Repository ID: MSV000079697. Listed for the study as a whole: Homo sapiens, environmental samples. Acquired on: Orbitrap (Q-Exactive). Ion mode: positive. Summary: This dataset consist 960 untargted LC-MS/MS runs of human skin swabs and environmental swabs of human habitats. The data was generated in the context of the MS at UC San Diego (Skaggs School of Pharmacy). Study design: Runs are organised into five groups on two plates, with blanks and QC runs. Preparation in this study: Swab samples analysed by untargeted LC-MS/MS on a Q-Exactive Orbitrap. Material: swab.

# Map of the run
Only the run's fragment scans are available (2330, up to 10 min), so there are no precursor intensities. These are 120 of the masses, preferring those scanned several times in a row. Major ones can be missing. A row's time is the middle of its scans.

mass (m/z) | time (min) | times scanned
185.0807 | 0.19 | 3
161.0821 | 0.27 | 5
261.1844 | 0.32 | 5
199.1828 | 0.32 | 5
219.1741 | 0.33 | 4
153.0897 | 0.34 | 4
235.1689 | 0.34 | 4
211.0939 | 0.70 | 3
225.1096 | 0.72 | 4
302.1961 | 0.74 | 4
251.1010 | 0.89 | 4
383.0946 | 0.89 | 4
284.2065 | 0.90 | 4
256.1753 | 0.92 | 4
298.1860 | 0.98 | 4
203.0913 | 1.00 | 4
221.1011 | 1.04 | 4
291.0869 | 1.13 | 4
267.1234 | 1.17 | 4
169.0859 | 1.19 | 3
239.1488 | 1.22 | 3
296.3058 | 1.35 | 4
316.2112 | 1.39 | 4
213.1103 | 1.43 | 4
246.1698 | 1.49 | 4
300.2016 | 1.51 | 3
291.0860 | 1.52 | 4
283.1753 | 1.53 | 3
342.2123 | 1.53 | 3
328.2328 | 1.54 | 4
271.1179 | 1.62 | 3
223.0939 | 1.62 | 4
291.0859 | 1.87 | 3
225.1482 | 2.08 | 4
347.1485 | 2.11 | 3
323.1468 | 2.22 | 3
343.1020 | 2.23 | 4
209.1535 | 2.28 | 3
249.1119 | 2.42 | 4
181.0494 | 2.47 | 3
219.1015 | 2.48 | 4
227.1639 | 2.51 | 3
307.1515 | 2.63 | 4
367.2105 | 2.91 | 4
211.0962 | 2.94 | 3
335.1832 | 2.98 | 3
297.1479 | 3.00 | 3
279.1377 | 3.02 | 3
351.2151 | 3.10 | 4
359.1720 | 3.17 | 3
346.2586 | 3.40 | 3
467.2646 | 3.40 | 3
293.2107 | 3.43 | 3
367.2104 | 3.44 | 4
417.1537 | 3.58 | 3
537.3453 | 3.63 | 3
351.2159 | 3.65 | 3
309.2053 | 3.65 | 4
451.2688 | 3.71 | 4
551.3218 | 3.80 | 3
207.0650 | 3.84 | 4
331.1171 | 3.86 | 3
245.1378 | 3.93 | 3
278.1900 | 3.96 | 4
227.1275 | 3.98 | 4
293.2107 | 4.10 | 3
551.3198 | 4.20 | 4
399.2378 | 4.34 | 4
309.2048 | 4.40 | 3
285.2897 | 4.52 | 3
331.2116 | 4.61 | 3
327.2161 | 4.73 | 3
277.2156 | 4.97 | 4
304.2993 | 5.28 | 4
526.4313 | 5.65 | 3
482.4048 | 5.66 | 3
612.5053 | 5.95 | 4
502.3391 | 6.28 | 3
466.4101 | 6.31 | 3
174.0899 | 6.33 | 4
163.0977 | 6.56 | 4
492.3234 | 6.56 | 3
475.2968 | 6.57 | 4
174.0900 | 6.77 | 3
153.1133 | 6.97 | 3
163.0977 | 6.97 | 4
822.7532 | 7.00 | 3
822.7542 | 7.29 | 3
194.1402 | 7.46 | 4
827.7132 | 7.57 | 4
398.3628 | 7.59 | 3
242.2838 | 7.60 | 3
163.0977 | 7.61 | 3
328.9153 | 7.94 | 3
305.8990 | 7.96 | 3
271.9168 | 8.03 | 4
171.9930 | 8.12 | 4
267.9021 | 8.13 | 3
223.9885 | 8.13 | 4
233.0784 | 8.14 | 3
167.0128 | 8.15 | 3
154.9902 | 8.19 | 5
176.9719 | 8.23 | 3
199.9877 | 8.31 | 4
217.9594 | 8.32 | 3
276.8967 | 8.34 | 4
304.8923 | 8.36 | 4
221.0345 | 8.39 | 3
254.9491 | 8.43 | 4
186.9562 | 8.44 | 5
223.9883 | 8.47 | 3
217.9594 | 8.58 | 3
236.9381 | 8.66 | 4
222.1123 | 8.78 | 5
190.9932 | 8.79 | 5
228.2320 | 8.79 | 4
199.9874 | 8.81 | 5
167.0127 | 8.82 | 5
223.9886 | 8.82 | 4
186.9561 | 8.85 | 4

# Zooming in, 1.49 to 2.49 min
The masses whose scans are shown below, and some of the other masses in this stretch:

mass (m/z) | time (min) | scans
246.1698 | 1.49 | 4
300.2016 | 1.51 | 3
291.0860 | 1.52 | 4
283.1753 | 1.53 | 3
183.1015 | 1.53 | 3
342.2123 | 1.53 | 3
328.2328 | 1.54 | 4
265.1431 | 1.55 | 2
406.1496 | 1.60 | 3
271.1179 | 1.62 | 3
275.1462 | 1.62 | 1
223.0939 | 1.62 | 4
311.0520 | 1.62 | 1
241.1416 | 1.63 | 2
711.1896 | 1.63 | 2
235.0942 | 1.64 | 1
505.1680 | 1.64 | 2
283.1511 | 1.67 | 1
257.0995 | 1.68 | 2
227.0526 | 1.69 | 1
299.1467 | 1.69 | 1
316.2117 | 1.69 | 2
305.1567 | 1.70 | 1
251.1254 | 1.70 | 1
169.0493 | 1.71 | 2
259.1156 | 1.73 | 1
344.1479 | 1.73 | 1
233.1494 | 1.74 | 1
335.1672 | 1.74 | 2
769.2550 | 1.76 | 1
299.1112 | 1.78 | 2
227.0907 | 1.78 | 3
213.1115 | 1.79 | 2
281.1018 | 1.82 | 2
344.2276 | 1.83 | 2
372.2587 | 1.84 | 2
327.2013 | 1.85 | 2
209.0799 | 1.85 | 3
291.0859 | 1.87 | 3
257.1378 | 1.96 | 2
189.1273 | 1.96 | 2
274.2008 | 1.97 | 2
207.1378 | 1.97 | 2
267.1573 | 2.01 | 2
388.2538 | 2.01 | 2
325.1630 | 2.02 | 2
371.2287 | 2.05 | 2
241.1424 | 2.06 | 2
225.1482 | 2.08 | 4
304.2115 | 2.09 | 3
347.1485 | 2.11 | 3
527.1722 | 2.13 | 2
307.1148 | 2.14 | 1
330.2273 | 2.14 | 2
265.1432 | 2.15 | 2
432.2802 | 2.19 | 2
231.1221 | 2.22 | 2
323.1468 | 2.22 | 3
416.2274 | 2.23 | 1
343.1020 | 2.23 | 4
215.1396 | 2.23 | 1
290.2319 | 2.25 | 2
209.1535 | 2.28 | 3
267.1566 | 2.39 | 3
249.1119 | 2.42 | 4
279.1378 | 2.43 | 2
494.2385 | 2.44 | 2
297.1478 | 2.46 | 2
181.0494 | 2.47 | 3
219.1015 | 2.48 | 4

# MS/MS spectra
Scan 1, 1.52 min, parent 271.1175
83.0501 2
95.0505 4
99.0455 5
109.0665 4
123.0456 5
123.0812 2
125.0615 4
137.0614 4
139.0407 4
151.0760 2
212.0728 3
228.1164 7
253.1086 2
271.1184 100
Tentative composition C13H19O6+. Possibly formed in the source.

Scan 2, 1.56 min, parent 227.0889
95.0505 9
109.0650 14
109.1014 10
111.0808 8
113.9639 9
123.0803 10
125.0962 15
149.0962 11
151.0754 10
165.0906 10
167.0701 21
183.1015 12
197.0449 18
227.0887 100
Low-mass fragments fit 111.0808 C7H11O+. No formula scored well. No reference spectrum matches.

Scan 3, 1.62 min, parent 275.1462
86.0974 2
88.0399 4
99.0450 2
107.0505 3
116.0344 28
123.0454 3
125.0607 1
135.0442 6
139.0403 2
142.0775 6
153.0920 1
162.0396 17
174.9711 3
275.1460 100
Composition C11H24NaO6+; not identified further. This ion alone may not settle the call.

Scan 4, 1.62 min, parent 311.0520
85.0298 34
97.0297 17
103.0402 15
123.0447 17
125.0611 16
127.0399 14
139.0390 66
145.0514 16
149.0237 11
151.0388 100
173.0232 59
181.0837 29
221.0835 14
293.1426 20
Tentative composition C15H12NaO6+. This ion alone may not settle the call. Confidence 0.86.
Peak assignments:
  123.0447 C7H7O2+ (loss of C8H5NaO4)
  127.0399 C6H7O3+ (loss of C9H5NaO3)
  139.0390 C7H7O3+ (loss of C8H5NaO3)
  149.0237 C8H5O3+ (loss of C7H7NaO3)
  151.0388 C8H7O3+ (loss of C7H5NaO3)

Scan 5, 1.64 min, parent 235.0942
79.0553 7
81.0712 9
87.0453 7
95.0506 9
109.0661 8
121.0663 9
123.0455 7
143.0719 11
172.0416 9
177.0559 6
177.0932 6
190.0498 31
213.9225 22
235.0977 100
No formula scored well. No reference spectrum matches.

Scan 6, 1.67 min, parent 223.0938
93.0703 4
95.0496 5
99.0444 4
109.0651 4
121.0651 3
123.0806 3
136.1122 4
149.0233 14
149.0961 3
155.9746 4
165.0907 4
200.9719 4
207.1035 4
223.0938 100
Composition C10H16NaO4+; not identified further. A better scan would help confirm this.

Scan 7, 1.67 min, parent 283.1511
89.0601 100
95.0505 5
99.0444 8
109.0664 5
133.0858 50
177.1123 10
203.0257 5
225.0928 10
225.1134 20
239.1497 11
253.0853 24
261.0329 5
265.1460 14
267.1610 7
Low-mass fragments fit 99.0444 C5H7O2+, 89.0601 C4H9O2+. Possible markers: 89.0601 (polyethylene glycol unit). No formula scored well. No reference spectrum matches.

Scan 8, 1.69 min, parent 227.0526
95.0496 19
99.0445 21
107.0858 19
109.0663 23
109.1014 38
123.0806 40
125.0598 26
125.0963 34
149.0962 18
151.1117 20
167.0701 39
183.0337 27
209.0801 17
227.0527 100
Low-mass fragments fit 99.0445 C5H7O2+, 95.0496 C6H7O+. No formula scored well. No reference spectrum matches.

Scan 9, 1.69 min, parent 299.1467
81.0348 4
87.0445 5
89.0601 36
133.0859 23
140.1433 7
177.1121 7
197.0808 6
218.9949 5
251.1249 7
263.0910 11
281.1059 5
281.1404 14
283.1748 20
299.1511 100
Tentative composition C15H23O6+. This spectrum alone may not be enough to confirm it.

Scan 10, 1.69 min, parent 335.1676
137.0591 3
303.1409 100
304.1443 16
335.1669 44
Tentative composition C13H28NaO8+. This ion alone may not settle the call. Confidence 0.68.
Peak assignments:
  303.1409 C12H24NaO7+ (loss of CH4O)
  335.1669 precursor

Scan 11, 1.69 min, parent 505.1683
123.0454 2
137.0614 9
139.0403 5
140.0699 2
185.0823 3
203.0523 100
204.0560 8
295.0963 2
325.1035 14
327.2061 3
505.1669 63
Tentatively Hovetrichoside A, COc1cc(C(CO)C(OC2OC(CO)C(O)C(O)C2O)c2ccc(O)c(OC)c2)ccc1O or a related isomer (C23H30O11, [M+Na]+). A better scan would help confirm this. Confidence 0.52.
Peak assignments:
  203.0523 C6H12NaO6+
  325.1035 C17H18NaO5+ (loss of C6H12O6)
  505.1669 precursor

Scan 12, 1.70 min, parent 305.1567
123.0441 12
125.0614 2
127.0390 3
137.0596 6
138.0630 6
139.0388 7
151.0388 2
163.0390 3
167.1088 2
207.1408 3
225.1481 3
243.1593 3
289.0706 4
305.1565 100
Composition C12H26NaO7+; not identified further. This ion alone may not settle the call.

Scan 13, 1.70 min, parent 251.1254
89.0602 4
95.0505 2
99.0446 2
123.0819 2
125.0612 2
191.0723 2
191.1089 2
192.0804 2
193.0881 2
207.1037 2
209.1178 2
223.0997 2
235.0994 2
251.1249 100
Composition C12H20NaO4+; not identified further. A better scan would help confirm this.

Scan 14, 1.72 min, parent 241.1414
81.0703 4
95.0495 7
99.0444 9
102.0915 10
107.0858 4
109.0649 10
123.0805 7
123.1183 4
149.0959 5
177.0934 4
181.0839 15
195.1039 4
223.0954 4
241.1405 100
Tentative composition C11H22NaO4+. A better scan would help confirm this. Confidence 0.79.
Peak assignments:
  81.0703 C6H9+
  95.0495 C6H7O+
  99.0444 C5H7O2+
  107.0858 C8H11+
  109.0649 C7H9O+
  123.0805 C8H11O+
  149.0959 C10H13O+
  181.0839 C8H14NaO3+ (loss of C3H8O)
  241.1405 precursor

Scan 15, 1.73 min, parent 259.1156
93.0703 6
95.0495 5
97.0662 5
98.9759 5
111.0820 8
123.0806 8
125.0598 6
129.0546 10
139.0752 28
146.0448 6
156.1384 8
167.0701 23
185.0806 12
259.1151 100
Tentative composition C10H20NaO6+. Possibly formed in the source. Confidence 0.84.
Peak assignments:
  93.0703 C7H9+
  95.0495 C6H7O+
  123.0806 C8H11O+
  125.0598 C7H9O2+
  129.0546 C6H9O3+
  139.0752 C8H11O2+
  167.0701 C9H11O3+
  185.0806 C9H13O4+
  259.1151 precursor

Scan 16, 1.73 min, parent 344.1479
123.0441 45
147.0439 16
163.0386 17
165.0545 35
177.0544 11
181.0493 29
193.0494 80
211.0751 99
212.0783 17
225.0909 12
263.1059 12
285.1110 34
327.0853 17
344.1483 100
Probably not a sample metabolite as such: calcium adduct ion, CaC13H26N3O5+. Confidence 0.60.

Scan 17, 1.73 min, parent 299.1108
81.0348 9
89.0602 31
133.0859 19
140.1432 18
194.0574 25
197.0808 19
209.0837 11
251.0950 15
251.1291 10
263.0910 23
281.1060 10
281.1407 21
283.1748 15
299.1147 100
Tentative composition C14H19O7+. A better scan would help confirm this.

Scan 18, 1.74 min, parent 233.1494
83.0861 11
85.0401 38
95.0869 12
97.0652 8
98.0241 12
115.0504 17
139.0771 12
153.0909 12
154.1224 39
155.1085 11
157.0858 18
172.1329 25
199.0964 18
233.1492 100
C10H21N2O4+; most likely C10H20N2O4 as [M+H]+. No structure assigned. Confidence 0.78.
Peak assignments:
  83.0861 C6H11+ (loss of C4H10N2O4)
  85.0401 C3H5N2O+ (loss of C7H16O3)
  97.0652 C6H9O+ (loss of C4H12N2O3)
  98.0241 C4H4NO2+
  115.0504 C4H7N2O2+ (loss of C6H14O2)
  153.0909 C9H13O2+
  154.1224 C9H16NO+ (loss of CH5NO3)
  157.0858 C8H13O3+ (loss of C2H8N2O)
  172.1329 C9H18NO2+ (loss of CH3NO2)
  233.1492 precursor

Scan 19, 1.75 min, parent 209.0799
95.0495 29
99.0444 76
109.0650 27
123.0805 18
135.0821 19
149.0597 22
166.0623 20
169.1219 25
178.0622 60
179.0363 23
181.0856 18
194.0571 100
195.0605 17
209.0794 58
Precursor loses CO to 181.0856, C2H4O2 to 149.0597, C3H2O3 to 123.0805. Ranked ion formulas (unconfirmed): C11H13O4+ 0.51. Under C11H13O4+: peaks explained: 181.0856 C10H13O3+, 149.0597 C9H9O2+, 123.0805 C8H11O+, 109.0650 C7H9O+, 99.0444 C5H7O2+, 95.0495 C6H7O+. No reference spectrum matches.

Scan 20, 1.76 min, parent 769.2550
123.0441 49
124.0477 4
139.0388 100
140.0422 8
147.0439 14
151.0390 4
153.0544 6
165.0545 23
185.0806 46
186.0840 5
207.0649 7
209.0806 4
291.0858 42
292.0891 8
Tentative composition C35H45O19+. Confidence 0.67.
Peak assignments:
  123.0441 C7H7O2+
  139.0388 C7H7O3+
  147.0439 C9H7O2+
  153.0544 C8H9O3+
  165.0545 C9H9O3+
  185.0806 C9H13O4+
  207.0649 C11H11O4+
  209.0806 C11H13O4+
  291.0858 C15H15O6+

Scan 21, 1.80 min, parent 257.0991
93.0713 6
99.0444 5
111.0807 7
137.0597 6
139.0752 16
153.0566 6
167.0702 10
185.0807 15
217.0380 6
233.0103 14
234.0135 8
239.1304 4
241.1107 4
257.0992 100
Composition C10H18NaO6+; not identified further. This ion alone may not settle the call.

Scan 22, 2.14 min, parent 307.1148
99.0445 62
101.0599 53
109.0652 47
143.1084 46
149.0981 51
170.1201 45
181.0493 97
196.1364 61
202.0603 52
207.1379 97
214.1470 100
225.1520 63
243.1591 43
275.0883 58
Precursor loses CH4O to 275.0883. Low-mass fragments fit 109.0652 C7H9O+, 101.0599 C5H9O2+, 99.0445 C5H7O2+. No formula scored well. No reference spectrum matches.

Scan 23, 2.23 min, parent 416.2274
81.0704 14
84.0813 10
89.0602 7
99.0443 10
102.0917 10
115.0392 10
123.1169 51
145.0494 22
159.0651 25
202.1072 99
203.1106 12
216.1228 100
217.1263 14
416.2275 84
C20H34NO8+; most likely C20H33NO8 as [M+H]+. No structure assigned. Confidence 0.96.
Peak assignments:
  81.0704 C6H9+
  84.0813 C5H10N+
  89.0602 C4H9O2+
  99.0443 C5H7O2+
  102.0917 C5H12NO+
  115.0392 C5H7O3+
  123.1169 C9H15+
  145.0494 C6H9O4+
  159.0651 C7H11O4+
  202.1072 C9H16NO4+
  216.1228 C10H18NO4+
  416.2275 precursor

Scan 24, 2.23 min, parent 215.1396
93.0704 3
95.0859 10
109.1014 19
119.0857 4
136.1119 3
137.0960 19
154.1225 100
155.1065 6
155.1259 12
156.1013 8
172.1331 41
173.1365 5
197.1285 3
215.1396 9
C10H19N2O3+; most likely C10H18N2O3 as [M+H]+. No structure assigned. Confidence 0.95.
Peak assignments:
  95.0859 C7H11+ (loss of C3H8N2O3)
  109.1014 C8H13+ (loss of C2H6N2O3)
  119.0857 C9H11+
  137.0960 C9H13O+ (loss of CH6N2O2)
  154.1225 C9H16NO+ (loss of CH3NO2)
  155.1065 C9H15O2+ (loss of CH4N2O)
  156.1013 C8H14NO2+ (loss of C2H5NO)
  172.1331 C9H18NO2+ (loss of HNCO)
  215.1396 precursor
Candidates for C10H18N2O3 [M+H]+, with the chance of each:
  Dethiobiotin, CC1NC(=O)NC1CCCCCC(=O)O: 39%
  2-[1-[(carbamoylamino)methyl]cyclohexyl]acetic acid, NC(=O)NCC1(CC(=O)O)CCCCC1: 4%
  none of these: 57%

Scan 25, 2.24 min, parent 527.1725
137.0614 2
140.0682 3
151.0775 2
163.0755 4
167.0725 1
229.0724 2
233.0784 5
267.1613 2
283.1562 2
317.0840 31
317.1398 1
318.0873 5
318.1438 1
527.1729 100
C22H32NaO13+; most likely C22H32O13 as [M+Na]+. No structure assigned. Confidence 0.99.
Peak assignments:
  163.0755 C10H11O2+
  233.0784 C11H14NaO4+
  317.0840 C11H18NaO9+
  317.1398 C18H21O5+
  527.1729 precursor
Candidates for C22H32O13 [M+Na]+, with the chance of each:
  COc1cc(C=CCO)cc(OC)c1OC1OC(COC2OCC(O)(CO)C2O)C(O)C(O)C1O: 18%
  none of these: 82%

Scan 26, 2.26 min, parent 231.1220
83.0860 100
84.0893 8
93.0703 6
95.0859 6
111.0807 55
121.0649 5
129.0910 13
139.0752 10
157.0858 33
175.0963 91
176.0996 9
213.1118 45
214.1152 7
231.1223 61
Composition C11H19O5+; not identified further. Confidence 0.99.
Peak assignments:
  83.0860 C6H11+ (loss of C5H8O5)
  93.0703 C7H9+ (loss of C4H10O5)
  95.0859 C7H11+ (loss of C4H8O5)
  111.0807 C7H11O+ (loss of C4H8O4)
  121.0649 C8H9O+
  129.0910 C7H13O2+ (loss of C4H6O3)
  139.0752 C8H11O2+ (loss of C3H8O3)
  157.0858 C8H13O3+ (loss of C3H6O2)
  175.0963 C8H15O4+ (loss of C3H4O)
  213.1118 C11H17O4+ (loss of H2O)
  231.1223 precursor

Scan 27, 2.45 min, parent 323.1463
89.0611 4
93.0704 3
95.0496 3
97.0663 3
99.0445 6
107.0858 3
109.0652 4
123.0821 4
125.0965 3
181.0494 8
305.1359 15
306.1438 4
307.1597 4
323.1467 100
C15H24NaO6+; most likely C15H24O6 as [M+Na]+. No structure assigned. A better scan would help confirm this. Confidence 0.71.
Peak assignments:
  93.0704 C7H9+
  95.0496 C6H7O+
  99.0445 C5H7O2+
  107.0858 C8H11+
  109.0652 C7H9O+
  181.0494 C9H9O4+
  305.1359 C15H22NaO5+ (loss of H2O)
  306.1438 C15H23NaO5+•
  323.1467 precursor

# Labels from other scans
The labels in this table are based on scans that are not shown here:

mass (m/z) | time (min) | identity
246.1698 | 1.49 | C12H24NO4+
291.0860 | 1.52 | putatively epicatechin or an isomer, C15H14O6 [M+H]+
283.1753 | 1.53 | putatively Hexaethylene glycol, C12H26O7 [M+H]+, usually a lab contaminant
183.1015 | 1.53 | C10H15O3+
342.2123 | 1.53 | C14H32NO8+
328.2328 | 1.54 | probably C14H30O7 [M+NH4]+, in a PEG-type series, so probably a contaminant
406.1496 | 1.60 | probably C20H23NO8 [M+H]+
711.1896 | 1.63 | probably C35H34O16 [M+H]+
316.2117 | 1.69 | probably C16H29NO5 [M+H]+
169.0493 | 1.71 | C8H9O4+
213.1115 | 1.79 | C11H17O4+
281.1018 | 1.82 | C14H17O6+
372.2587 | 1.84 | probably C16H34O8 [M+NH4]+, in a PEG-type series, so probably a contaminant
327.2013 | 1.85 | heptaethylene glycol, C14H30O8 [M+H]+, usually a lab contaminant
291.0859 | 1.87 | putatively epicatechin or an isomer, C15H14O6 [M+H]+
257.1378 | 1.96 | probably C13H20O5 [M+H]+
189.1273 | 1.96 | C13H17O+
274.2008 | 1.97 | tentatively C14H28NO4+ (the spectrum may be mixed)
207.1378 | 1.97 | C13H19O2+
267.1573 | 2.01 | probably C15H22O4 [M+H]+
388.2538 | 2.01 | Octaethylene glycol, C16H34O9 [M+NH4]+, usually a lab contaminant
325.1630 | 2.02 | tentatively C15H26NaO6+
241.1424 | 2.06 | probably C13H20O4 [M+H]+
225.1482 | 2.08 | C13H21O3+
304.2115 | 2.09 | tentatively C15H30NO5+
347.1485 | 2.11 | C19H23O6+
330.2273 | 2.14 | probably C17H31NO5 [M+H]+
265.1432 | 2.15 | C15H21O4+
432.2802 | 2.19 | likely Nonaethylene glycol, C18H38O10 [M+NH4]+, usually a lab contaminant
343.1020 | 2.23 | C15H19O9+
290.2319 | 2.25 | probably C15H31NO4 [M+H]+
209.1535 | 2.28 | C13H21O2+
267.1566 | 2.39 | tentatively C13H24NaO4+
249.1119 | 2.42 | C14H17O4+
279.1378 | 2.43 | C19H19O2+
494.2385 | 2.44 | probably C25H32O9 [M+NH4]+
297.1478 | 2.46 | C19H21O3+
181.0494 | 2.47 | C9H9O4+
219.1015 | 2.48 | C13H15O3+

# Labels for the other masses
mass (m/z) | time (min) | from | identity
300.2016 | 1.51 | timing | probably [M+NH4]+ of the molecule that gives 283.1753 (putatively Hexaethylene glycol), usually a lab contaminant
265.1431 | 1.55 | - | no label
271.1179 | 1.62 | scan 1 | tentatively C13H19O6+
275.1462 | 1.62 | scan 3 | probably C11H24NaO6+
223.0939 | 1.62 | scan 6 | probably C10H16NaO4+
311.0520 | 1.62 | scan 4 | tentatively C15H12NaO6+
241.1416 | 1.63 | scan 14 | tentatively C11H22NaO4+
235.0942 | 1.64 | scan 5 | no label
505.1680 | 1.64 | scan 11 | tentatively Hovetrichoside A or an isomer, C23H30O11 [M+Na]+
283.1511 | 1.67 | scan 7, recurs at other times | no label (perhaps background, or a peak's tail)
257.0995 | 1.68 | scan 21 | probably C10H18NaO6+
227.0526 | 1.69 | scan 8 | no label
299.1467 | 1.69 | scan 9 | tentatively C15H23O6+
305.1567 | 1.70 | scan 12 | probably C12H26NaO7+
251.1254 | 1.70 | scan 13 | probably C12H20NaO4+
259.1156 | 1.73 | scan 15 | tentatively C10H20NaO6+
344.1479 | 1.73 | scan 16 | probably a calcium adduct ion
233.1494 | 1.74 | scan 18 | probably C10H20N2O4 [M+H]+
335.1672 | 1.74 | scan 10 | tentatively C13H28NaO8+
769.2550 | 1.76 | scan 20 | tentatively C35H45O19+
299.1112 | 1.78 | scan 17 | tentatively C14H19O7+
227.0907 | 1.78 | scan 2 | no label
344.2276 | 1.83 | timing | probably [M+NH4]+ of the molecule that gives 327.2013 (heptaethylene glycol), usually a lab contaminant
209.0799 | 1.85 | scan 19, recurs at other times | no label (perhaps background, or a peak's tail)
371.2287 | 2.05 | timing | probably [M+H]+ of the molecule that gives 388.2538 (Octaethylene glycol), usually a lab contaminant
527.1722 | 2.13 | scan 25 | probably C22H32O13 [M+Na]+
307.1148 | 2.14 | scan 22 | no label
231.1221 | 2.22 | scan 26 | C11H19O5+
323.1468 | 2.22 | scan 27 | probably C15H24O6 [M+Na]+
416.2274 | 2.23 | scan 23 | probably C20H33NO8 [M+H]+
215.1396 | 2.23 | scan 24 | probably C10H18N2O3 [M+H]+

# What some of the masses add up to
- At 1.53 min, 2 masses probably come from one molecule, putatively Hexaethylene glycol (C12H26O7), usually a lab contaminant: 283.1753 [M+H]+ and 300.2016 [M+NH4]+.
- At 1.85 min, 2 masses probably come from one molecule, heptaethylene glycol (C14H30O8), usually a lab contaminant: 327.2013 [M+H]+ and 344.2276 [M+NH4]+.
- At 2.01 min, 2 masses probably come from one molecule, Octaethylene glycol (C16H34O9), usually a lab contaminant: 388.2538 [M+NH4]+ and 371.2287 [M+H]+.